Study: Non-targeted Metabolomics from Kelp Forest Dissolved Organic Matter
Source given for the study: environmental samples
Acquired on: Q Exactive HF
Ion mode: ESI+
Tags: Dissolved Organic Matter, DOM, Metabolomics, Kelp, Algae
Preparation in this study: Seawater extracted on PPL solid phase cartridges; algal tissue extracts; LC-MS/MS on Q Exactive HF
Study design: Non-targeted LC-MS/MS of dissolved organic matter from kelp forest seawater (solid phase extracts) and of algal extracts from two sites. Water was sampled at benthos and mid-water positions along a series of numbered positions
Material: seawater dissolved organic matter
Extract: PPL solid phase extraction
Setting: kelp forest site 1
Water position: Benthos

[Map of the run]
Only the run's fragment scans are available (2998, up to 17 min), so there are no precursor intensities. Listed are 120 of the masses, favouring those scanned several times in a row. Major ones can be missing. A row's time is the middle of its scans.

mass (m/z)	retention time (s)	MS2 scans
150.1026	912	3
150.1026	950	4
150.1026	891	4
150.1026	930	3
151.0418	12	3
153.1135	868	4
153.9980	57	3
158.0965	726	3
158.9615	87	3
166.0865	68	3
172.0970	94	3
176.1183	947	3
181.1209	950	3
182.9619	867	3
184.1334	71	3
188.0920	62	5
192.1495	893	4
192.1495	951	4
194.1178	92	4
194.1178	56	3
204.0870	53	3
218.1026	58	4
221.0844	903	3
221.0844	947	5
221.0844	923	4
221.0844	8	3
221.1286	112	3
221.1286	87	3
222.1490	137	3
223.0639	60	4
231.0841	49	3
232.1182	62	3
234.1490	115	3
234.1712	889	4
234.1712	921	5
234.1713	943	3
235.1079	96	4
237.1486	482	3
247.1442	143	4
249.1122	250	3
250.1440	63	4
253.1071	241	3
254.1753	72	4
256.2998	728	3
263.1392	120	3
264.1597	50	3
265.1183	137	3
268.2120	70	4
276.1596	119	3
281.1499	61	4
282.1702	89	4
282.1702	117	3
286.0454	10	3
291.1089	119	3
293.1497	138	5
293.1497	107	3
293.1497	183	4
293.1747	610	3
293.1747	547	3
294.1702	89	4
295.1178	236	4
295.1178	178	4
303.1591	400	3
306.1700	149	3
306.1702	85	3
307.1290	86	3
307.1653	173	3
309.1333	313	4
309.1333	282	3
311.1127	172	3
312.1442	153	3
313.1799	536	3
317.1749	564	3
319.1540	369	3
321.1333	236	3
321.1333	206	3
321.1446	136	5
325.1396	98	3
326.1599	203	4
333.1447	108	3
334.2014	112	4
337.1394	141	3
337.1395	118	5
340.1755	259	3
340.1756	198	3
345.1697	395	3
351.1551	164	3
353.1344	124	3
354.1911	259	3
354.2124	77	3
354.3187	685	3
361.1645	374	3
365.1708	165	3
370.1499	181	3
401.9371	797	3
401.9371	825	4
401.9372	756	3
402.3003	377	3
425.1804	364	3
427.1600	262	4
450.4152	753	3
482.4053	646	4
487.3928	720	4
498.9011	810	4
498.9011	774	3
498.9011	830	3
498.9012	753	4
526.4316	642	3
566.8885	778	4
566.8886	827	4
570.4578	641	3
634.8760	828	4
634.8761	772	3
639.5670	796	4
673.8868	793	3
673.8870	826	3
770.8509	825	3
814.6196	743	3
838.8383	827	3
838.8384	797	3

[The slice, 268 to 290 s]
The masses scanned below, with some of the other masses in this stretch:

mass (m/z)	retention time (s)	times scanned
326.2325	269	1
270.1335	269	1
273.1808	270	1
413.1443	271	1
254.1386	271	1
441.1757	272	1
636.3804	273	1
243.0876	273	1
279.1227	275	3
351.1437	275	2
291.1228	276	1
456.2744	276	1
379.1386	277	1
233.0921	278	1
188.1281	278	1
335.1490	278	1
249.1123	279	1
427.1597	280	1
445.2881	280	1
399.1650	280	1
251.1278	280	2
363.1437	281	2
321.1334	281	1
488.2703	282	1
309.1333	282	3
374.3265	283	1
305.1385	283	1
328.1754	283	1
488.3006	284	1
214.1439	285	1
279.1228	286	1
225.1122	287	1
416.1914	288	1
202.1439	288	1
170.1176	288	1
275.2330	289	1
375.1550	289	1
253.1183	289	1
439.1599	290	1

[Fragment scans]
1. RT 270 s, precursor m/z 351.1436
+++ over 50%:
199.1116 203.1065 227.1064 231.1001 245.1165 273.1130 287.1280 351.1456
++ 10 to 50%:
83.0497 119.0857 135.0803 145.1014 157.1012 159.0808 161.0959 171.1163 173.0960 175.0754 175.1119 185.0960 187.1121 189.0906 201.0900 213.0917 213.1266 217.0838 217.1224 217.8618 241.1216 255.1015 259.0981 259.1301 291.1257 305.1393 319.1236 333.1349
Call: Likely formula C18H22O7 ([M+H]+, ion C18H23O7+).
Fragment ions:
  351.1456: precursor
  333.1349: C18H21O6+ (loss of H2O)
  305.1393: C17H21O5+ (loss of CH2O2)
  287.1280: C17H19O4+ (loss of CH2O2 + H2O)
  273.1130: C16H17O4+ (loss of C2H6O3)
  259.0981: C15H15O4+ (loss of C3H8O3)
  255.1015: C16H15O3+
  227.1064: C15H15O2+
  217.1224: C14H17O2+
  213.0917: C14H13O2+
  203.1065: C13H15O2+
  199.1116: C14H15O+
  189.0906: C12H13O2+
  187.1121: C13H15O+
  185.0960: C13H13O+
  175.1119: C12H15O+
  175.0754: C11H11O2+
  173.0960: C12H13O+
  171.1163: C13H15+
  161.0959: C11H13O+
  159.0808: C11H11O+
  157.1012: C12H13+
  145.1014: C11H13+
  135.0803: C9H11O+
  119.0857: C9H11+
  83.0497: C5H7O+

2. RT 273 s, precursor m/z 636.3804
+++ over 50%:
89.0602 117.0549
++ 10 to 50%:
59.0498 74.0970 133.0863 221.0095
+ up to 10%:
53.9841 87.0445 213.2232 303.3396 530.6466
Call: Composition C27H58NO15+; not identified further.
Fragment ions:
  133.0863: C6H13O3+
  117.0549: C5H9O3+
  89.0602: C4H9O2+
  87.0445: C4H7O2+
  59.0498: C3H7O+

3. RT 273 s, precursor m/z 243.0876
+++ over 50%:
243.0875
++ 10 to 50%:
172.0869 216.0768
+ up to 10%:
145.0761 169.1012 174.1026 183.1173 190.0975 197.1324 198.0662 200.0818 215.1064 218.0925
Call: Putatively lumichrome (C12H10N4O2, [M+H]+): Cc1cc2nc3nc(O)nc(O)c3nc2cc1C.
Fragment ions:
  243.0875: precursor
  216.0768: C11H10N3O2+ (loss of HCN)
  200.0818: C11H10N3O+ (loss of HNCO)
  198.0662: C11H8N3O+ (loss of CH3NO)
  172.0869: C10H10N3+ (loss of C2HNO2)

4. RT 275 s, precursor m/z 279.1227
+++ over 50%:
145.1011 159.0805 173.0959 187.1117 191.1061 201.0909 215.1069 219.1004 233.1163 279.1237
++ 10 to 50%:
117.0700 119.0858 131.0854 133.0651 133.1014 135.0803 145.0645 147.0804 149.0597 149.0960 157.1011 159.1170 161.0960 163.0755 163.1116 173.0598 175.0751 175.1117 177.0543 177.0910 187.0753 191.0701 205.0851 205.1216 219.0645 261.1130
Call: Composition C15H19O5+; not identified further.
Fragment ions:
  279.1237: precursor
  261.1130: C15H17O4+ (loss of H2O)
  215.1069: C14H15O2+ (loss of CH2O2 + H2O)
  201.0909: C13H13O2+ (loss of C2H6O3)
  191.1061: C12H15O2+ (loss of C3H4O3)
  191.0701: C11H11O3+ (loss of C4H8O2)
  187.1117: C13H15O+ (loss of C2H4O4)
  187.0753: C12H11O2+ (loss of C3H8O3)
  177.0910: C11H13O2+
  177.0543: C10H9O3+
  175.1117: C12H15O+
  175.0751: C11H11O2+
  173.0959: C12H13O+
  173.0598: C11H9O2+
  163.1116: C11H15O+
  163.0755: C10H11O2+
  161.0960: C11H13O+
  159.1170: C12H15+
  159.0805: C11H11O+
  157.1011: C12H13+
  149.0960: C10H13O+
  149.0597: C9H9O2+
  147.0804: C10H11O+
  145.1011: C11H13+
  145.0645: C10H9O+
  135.0803: C9H11O+
  133.1014: C10H13+
  133.0651: C9H9O+
  131.0854: C10H11+
  119.0858: C9H11+
  117.0700: C9H9+

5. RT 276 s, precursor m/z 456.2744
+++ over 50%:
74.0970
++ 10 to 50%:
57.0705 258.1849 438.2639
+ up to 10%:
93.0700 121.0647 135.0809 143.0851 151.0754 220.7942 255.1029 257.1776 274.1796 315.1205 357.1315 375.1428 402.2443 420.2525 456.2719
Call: Mass differences fit H2O to 438.2639. Low-mass fragments fit 74.0970 C4H12N+, 57.0705 C4H9+.

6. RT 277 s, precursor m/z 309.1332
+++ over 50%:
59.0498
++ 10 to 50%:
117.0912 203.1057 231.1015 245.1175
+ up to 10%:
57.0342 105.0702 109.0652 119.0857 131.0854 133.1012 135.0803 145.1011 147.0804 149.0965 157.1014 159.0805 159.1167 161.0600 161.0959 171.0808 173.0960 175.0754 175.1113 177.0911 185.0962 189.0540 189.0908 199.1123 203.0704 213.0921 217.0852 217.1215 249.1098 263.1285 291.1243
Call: Likely formula C16H20O6 ([M+H]+, ion C16H21O6+).
Fragment ions:
  291.1243: C16H19O5+ (loss of H2O)
  263.1285: C15H19O4+ (loss of CH2O2)
  245.1175: C15H17O3+ (loss of CH2O2 + H2O)
  231.1015: C14H15O3+ (loss of C2H6O3)
  213.0921: C14H13O2+
  203.0704: C12H11O3+
  199.1123: C14H15O+
  189.0908: C12H13O2+
  185.0962: C13H13O+
  177.0911: C11H13O2+
  175.1113: C12H15O+
  175.0754: C11H11O2+
  173.0960: C12H13O+
  171.0808: C12H11O+
  161.0959: C11H13O+
  161.0600: C10H9O2+
  159.1167: C12H15+
  159.0805: C11H11O+
  157.1014: C12H13+
  149.0965: C10H13O+
  147.0804: C10H11O+
  145.1011: C11H13+
  135.0803: C9H11O+
  133.1012: C10H13+
  131.0854: C10H11+
  119.0857: C9H11+
  117.0912: C6H13O2+
  109.0652: C7H9O+
  105.0702: C8H9+
  59.0498: C3H7O+
  57.0342: C3H5O+

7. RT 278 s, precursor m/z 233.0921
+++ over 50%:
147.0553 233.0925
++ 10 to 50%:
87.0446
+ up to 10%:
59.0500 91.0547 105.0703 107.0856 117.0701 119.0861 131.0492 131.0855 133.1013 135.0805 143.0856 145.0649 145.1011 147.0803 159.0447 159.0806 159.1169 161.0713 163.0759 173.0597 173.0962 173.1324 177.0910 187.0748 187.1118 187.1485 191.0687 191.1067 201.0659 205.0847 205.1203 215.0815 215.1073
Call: Likely formula C12H12N2O3 ([M+H]+, ion C12H13N2O3+).
Fragment ions:
  233.0925: precursor
  215.0815: C12H11N2O2+ (loss of H2O)
  201.0659: C11H9N2O2+ (loss of CH4O)
  173.0597: C11H9O2+ (loss of CH4N2O)
  161.0713: C9H9N2O+ (loss of C3H4O2)
  159.0806: C11H11O+ (loss of CH2N2O2)
  147.0553: C8H7N2O+ (loss of C4H6O2)
  145.1011: C11H13+ (loss of CN2O3)
  145.0649: C10H9O+ (loss of C2H4N2O2)
  131.0855: C10H11+
  131.0492: C9H7O+
  117.0701: C9H9+
  105.0703: C8H9+
  87.0446: C4H7O2+
Chance of each structure for C12H12N2O3 [M+H]+:
  methyl 3-(4-oxoquinazolin-3-yl)propanoate, COC(=O)CCn1cnc2ccccc2c1=O: 0.23
  something else: 0.77

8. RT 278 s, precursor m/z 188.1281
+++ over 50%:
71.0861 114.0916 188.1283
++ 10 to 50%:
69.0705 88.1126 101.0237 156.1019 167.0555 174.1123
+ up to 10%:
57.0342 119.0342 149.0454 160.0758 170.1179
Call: Likely formula C9H17NO3 ([M+H]+, ion C9H18NO3+).
Fragment ions:
  188.1283: precursor
  174.1123: C8H16NO3+ (loss of CH2)
  156.1019: C8H14NO2+ (loss of CH4O)
  114.0916: C6H12NO+ (loss of C3H6O2)
  101.0237: C4H5O3+ (loss of C5H13N)
  88.1126: C5H14N+
  71.0861: C5H11+
  69.0705: C5H9+
  57.0342: C3H5O+

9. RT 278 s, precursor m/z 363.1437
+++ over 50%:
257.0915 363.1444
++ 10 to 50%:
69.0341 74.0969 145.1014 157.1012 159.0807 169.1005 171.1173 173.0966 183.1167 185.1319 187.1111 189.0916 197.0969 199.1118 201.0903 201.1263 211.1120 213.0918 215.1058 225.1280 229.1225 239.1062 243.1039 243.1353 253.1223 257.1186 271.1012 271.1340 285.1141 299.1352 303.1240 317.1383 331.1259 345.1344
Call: Likely formula C19H22O7 ([M+H]+, ion C19H23O7+).
Fragment ions:
  363.1444: precursor
  345.1344: C19H21O6+ (loss of H2O)
  317.1383: C18H21O5+ (loss of CH2O2)
  303.1240: C17H19O5+ (loss of C2H4O2)
  271.1340: C17H19O3+ (loss of C2H4O4)
  257.1186: C16H17O3+
  253.1223: C17H17O2+
  229.1225: C15H17O2+
  225.1280: C16H17O+
  213.0918: C14H13O2+
  211.1120: C15H15O+
  199.1118: C14H15O+
  197.0969: C14H13O+
  189.0916: C12H13O2+
  185.1319: C14H17+
  183.1167: C14H15+
  173.0966: C12H13O+
  171.1173: C13H15+
  159.0807: C11H11O+
  157.1012: C12H13+
  145.1014: C11H13+
  69.0341: C4H5O+
Chance of each structure for C19H22O7 [M+H]+:
  Nagilactone C, CC(C)c1oc(=O)cc2c1C(O)C1OC(=O)C3(C)C(O)C4OC4C2(C)C13: 0.13
  something else: 0.87

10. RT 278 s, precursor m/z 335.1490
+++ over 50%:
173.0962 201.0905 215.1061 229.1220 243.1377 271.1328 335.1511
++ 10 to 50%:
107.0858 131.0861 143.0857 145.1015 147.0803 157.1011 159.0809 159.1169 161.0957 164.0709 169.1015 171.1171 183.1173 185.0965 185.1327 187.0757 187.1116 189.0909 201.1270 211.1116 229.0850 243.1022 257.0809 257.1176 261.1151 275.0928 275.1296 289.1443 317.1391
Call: Composition C18H23O6+; not identified further.
Fragment ions:
  335.1511: precursor
  317.1391: C18H21O5+ (loss of H2O)
  289.1443: C17H21O4+ (loss of CH2O2)
  275.0928: C15H15O5+ (loss of C3H8O)
  271.1328: C17H19O3+ (loss of CH2O2 + H2O)
  257.1176: C16H17O3+ (loss of C2H6O3)
  257.0809: C15H13O4+
  243.1377: C16H19O2+ (loss of C2H4O4)
  243.1022: C15H15O3+ (loss of C3H8O3)
  229.1220: C15H17O2+
  211.1116: C15H15O+
  201.1270: C14H17O+
  201.0905: C13H13O2+
  189.0909: C12H13O2+
  187.1116: C13H15O+
  187.0757: C12H11O2+
  185.1327: C14H17+
  185.0965: C13H13O+
  183.1173: C14H15+
  173.0962: C12H13O+
  171.1171: C13H15+
  169.1015: C13H13+
  161.0957: C11H13O+
  159.1169: C12H15+
  159.0809: C11H11O+
  157.1011: C12H13+
  147.0803: C10H11O+
  145.1015: C11H13+
  143.0857: C11H11+
  131.0861: C10H11+
  107.0858: C8H11+

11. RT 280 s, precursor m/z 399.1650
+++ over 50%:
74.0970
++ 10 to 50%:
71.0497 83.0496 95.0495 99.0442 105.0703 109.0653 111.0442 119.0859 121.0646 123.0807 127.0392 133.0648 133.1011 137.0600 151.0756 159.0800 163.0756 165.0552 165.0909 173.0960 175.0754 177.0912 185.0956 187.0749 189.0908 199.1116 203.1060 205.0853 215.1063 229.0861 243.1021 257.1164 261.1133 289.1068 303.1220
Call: Best ion formula, uncertain: C19H27O9+.
Fragment ions:
  289.1068: C16H17O5+
  261.1133: C15H17O4+
  215.1063: C14H15O2+
  199.1116: C14H15O+
  189.0908: C12H13O2+
  187.0749: C12H11O2+
  185.0956: C13H13O+
  177.0912: C11H13O2+
  175.0754: C11H11O2+
  173.0960: C12H13O+
  165.0909: C10H13O2+
  165.0552: C9H9O3+
  163.0756: C10H11O2+
  159.0800: C11H11O+
  151.0756: C9H11O2+
  137.0600: C8H9O2+
  133.1011: C10H13+
  133.0648: C9H9O+
  127.0392: C6H7O3+
  123.0807: C8H11O+
  121.0646: C8H9O+
  119.0859: C9H11+
  111.0442: C6H7O2+
  109.0653: C7H9O+
  105.0703: C8H9+
  99.0442: C5H7O2+
  95.0495: C6H7O+
  83.0496: C5H7O+
  71.0497: C4H7O+

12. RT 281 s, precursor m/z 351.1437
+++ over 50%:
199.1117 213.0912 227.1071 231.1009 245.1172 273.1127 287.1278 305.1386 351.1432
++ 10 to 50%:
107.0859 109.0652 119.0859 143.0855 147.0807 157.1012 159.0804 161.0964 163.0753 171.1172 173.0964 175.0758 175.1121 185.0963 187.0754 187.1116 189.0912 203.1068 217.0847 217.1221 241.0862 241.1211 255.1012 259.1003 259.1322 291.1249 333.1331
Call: Likely formula C18H22O7 ([M+H]+, ion C18H23O7+).
Fragment ions:
  351.1432: precursor
  333.1331: C18H21O6+ (loss of H2O)
  305.1386: C17H21O5+ (loss of CH2O2)
  287.1278: C17H19O4+ (loss of CH2O2 + H2O)
  273.1127: C16H17O4+ (loss of C2H6O3)
  245.1172: C15H17O3+
  241.0862: C15H13O3+
  227.1071: C15H15O2+
  217.1221: C14H17O2+
  213.0912: C14H13O2+
  203.1068: C13H15O2+
  199.1117: C14H15O+
  189.0912: C12H13O2+
  187.1116: C13H15O+
  187.0754: C12H11O2+
  185.0963: C13H13O+
  175.1121: C12H15O+
  175.0758: C11H11O2+
  173.0964: C12H13O+
  171.1172: C13H15+
  163.0753: C10H11O2+
  161.0964: C11H13O+
  159.0804: C11H11O+
  157.1012: C12H13+
  147.0807: C10H11O+
  143.0855: C11H11+
  119.0859: C9H11+
  109.0652: C7H9O+
  107.0859: C8H11+
Chance of each structure for C18H22O7 [M+H]+:
  CC1C(=O)OC2CC34C5CC(C(C)(C)C)C3C(=O)OC4(C(=O)O5)C21O: 0.15
  CC(C)C1OC(=O)C2=C1C(O)C1OC(=O)C3(C)C(O)C4OC4C2(C)C13: 0.07
  something else: 0.78

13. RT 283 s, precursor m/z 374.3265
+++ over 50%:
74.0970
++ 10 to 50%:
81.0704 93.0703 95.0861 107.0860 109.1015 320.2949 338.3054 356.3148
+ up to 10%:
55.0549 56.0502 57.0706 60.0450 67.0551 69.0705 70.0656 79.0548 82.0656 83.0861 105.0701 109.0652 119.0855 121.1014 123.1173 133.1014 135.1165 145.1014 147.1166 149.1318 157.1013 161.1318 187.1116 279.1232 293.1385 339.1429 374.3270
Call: Likely formula C21H43NO4 ([M+H]+, ion C21H44NO4+).
Fragment ions:
  374.3270: precursor
  338.3054: C21H40NO2+ (loss of 2 H2O)
  320.2949: C21H38NO+ (loss of 3 H2O)
  135.1165: C10H15+
  133.1014: C10H13+
  121.1014: C9H13+
  119.0855: C9H11+
  109.1015: C8H13+
  109.0652: C7H9O+
  107.0860: C8H11+
  105.0701: C8H9+
  95.0861: C7H11+
  93.0703: C7H9+
  82.0656: C5H8N+
  81.0704: C6H9+
  79.0548: C6H7+
  74.0970: C4H12N+
  69.0705: C5H9+
  67.0551: C5H7+
  60.0450: C2H6NO+
  57.0706: C4H9+
  56.0502: C3H6N+
  55.0549: C4H7+

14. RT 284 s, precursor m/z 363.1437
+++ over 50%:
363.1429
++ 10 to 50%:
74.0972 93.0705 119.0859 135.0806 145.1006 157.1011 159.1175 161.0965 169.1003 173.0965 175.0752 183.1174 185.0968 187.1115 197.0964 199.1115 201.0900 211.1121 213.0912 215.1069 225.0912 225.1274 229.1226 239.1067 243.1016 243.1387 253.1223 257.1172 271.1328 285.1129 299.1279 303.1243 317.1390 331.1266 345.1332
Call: Likely formula C19H22O7 ([M+H]+, ion C19H23O7+).
Fragment ions:
  363.1429: precursor
  345.1332: C19H21O6+ (loss of H2O)
  317.1390: C18H21O5+ (loss of CH2O2)
  303.1243: C17H19O5+ (loss of C2H4O2)
  299.1279: C18H19O4+ (loss of CH2O2 + H2O)
  285.1129: C17H17O4+ (loss of C2H6O3)
  271.1328: C17H19O3+ (loss of C2H4O4)
  257.1172: C16H17O3+
  253.1223: C17H17O2+
  243.1387: C16H19O2+
  243.1016: C15H15O3+
  239.1067: C16H15O2+
  229.1226: C15H17O2+
  225.1274: C16H17O+
  225.0912: C15H13O2+
  215.1069: C14H15O2+
  213.0912: C14H13O2+
  211.1121: C15H15O+
  199.1115: C14H15O+
  197.0964: C14H13O+
  187.1115: C13H15O+
  185.0968: C13H13O+
  183.1174: C14H15+
  175.0752: C11H11O2+
  173.0965: C12H13O+
  161.0965: C11H13O+
  159.1175: C12H15+
  157.1011: C12H13+
  145.1006: C11H13+
  135.0806: C9H11O+
  119.0859: C9H11+
  93.0705: C7H9+
Chance of each structure for C19H22O7 [M+H]+:
  Nagilactone C, CC(C)c1oc(=O)cc2c1C(O)C1OC(=O)C3(C)C(O)C4OC4C2(C)C13: 0.28
  something else: 0.72

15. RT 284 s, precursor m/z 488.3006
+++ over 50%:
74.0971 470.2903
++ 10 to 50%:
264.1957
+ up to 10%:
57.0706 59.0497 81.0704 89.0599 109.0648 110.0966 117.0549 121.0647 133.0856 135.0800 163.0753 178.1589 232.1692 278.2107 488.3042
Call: Composition C28H42NO6+; not identified further.
Fragment ions:
  488.3042: precursor
  470.2903: C28H40NO5+ (loss of H2O)
  264.1957: C16H26NO2+
  232.1692: C15H22NO+
  178.1589: C12H20N+
  117.0549: C5H9O3+
  74.0971: C4H12N+
  59.0497: C3H7O+
  57.0706: C4H9+

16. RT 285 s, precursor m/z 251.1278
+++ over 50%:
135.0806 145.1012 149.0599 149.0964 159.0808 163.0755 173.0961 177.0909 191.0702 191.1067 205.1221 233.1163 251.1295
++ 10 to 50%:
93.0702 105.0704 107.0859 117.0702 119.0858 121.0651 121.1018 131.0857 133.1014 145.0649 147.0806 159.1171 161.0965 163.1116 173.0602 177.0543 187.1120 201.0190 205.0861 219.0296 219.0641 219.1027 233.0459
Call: Likely formula C14H18O4 ([M+H]+, ion C14H19O4+).
Fragment ions:
  251.1295: precursor
  219.1027: C13H15O3+ (loss of CH4O)
  205.1221: C13H17O2+ (loss of CH2O2)
  205.0861: C12H13O3+ (loss of C2H6O)
  191.1067: C12H15O2+ (loss of C2H4O2)
  191.0702: C11H11O3+ (loss of C3H8O)
  187.1120: C13H15O+ (loss of CH2O2 + H2O)
  177.0909: C11H13O2+ (loss of C3H6O2)
  177.0543: C10H9O3+ (loss of C4H10O)
  173.0961: C12H13O+ (loss of C2H6O3)
  173.0602: C11H9O2+
  163.1116: C11H15O+ (loss of C3H4O3)
  163.0755: C10H11O2+ (loss of C4H8O2)
  161.0965: C11H13O+ (loss of C3H6O3)
  159.1171: C12H15+ (loss of C2H4O4)
  159.0808: C11H11O+ (loss of C3H8O3)
  149.0964: C10H13O+
  149.0599: C9H9O2+
  147.0806: C10H11O+
  145.1012: C11H13+
  145.0649: C10H9O+
  135.0806: C9H11O+
  133.1014: C10H13+
  131.0857: C10H11+
  121.1018: C9H13+
  121.0651: C8H9O+
  119.0858: C9H11+
  117.0702: C9H9+
  107.0859: C8H11+
  105.0704: C8H9+
  93.0702: C7H9+

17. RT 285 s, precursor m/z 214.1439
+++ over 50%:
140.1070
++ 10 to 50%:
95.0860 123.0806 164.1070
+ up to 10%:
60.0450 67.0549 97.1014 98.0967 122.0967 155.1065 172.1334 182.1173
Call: Likely formula C11H19NO3 ([M+H]+, ion C11H20NO3+).
Fragment ions:
  182.1173: C10H16NO2+ (loss of CH4O)
  172.1334: C9H18NO2+ (loss of C2H2O)
  164.1070: C10H14NO+
  140.1070: C8H14NO+ (loss of C3H6O2)
  123.0806: C8H11O+ (loss of C3H9NO2)
  95.0860: C7H11+

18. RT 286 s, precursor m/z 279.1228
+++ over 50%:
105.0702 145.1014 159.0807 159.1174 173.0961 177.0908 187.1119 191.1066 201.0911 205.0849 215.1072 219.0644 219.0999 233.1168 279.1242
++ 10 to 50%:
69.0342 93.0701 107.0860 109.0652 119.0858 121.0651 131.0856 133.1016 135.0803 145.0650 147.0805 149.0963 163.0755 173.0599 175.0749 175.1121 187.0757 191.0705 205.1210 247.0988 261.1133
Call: Composition C15H19O5+; not identified further.
Fragment ions:
  279.1242: precursor
  261.1133: C15H17O4+ (loss of H2O)
  215.1072: C14H15O2+ (loss of CH2O2 + H2O)
  201.0911: C13H13O2+ (loss of C2H6O3)
  191.1066: C12H15O2+ (loss of C3H4O3)
  191.0705: C11H11O3+ (loss of C4H8O2)
  187.1119: C13H15O+ (loss of C2H4O4)
  187.0757: C12H11O2+ (loss of C3H8O3)
  177.0908: C11H13O2+
  175.1121: C12H15O+
  175.0749: C11H11O2+
  173.0961: C12H13O+
  173.0599: C11H9O2+
  163.0755: C10H11O2+
  159.1174: C12H15+
  159.0807: C11H11O+
  149.0963: C10H13O+
  147.0805: C10H11O+
  145.1014: C11H13+
  145.0650: C10H9O+
  135.0803: C9H11O+
  133.1016: C10H13+
  131.0856: C10H11+
  121.0651: C8H9O+
  119.0858: C9H11+
  109.0652: C7H9O+
  107.0860: C8H11+
  105.0702: C8H9+
  93.0701: C7H9+
  69.0342: C4H5O+

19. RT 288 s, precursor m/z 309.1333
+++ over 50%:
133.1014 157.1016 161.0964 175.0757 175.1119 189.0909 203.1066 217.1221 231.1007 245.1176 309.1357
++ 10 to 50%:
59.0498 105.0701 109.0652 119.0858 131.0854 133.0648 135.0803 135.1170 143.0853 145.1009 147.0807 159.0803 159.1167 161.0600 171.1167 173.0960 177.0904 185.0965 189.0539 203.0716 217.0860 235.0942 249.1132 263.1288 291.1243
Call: Likely formula C16H20O6 ([M+H]+, ion C16H21O6+).
Fragment ions:
  309.1357: precursor
  291.1243: C16H19O5+ (loss of H2O)
  263.1288: C15H19O4+ (loss of CH2O2)
  249.1132: C14H17O4+ (loss of C2H4O2)
  245.1176: C15H17O3+ (loss of CH2O2 + H2O)
  217.1221: C14H17O2+ (loss of C2H4O4)
  217.0860: C13H13O3+ (loss of C3H8O3)
  203.1066: C13H15O2+
  203.0716: C12H11O3+
  189.0909: C12H13O2+
  185.0965: C13H13O+
  175.1119: C12H15O+
  175.0757: C11H11O2+
  173.0960: C12H13O+
  171.1167: C13H15+
  161.0964: C11H13O+
  161.0600: C10H9O2+
  159.1167: C12H15+
  159.0803: C11H11O+
  157.1016: C12H13+
  147.0807: C10H11O+
  145.1009: C11H13+
  143.0853: C11H11+
  135.1170: C10H15+
  135.0803: C9H11O+
  133.1014: C10H13+
  133.0648: C9H9O+
  131.0854: C10H11+
  119.0858: C9H11+
  109.0652: C7H9O+
  105.0701: C8H9+
  59.0498: C3H7O+

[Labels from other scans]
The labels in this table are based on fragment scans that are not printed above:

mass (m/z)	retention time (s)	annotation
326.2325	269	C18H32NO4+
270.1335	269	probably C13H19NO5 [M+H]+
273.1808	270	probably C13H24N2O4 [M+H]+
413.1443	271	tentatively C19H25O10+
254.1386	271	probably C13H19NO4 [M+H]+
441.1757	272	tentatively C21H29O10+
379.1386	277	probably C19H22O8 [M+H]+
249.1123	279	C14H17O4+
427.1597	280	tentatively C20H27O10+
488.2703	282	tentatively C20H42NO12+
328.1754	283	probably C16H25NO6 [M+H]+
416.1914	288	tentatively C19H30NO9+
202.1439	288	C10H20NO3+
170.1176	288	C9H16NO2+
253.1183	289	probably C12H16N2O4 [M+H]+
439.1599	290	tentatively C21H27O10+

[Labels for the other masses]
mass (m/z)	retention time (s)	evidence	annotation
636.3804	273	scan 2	C27H58NO15+, in a PEG-type series, so probably a contaminant
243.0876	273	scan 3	putatively lumichrome, C12H10N4O2 [M+H]+
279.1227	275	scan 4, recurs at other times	C15H19O5+ (perhaps background, or a peak's tail)
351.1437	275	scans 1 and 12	probably C18H22O7 [M+H]+
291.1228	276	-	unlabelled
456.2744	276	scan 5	unlabelled
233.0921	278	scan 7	probably C12H12N2O3 [M+H]+
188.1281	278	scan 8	probably C9H17NO3 [M+H]+
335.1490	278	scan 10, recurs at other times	C18H23O6+ (perhaps background, or a peak's tail)
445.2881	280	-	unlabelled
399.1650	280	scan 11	tentatively C19H27O9+
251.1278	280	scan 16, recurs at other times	probably C14H18O4 [M+H]+ (perhaps background, or a peak's tail)
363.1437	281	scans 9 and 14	probably C19H22O7 [M+H]+
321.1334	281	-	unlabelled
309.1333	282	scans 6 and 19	probably C16H20O6 [M+H]+
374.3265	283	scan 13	probably C21H43NO4 [M+H]+
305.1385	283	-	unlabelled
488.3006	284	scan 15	C28H42NO6+
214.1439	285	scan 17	probably C11H19NO3 [M+H]+
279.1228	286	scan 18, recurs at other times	C15H19O5+ (perhaps background, or a peak's tail)
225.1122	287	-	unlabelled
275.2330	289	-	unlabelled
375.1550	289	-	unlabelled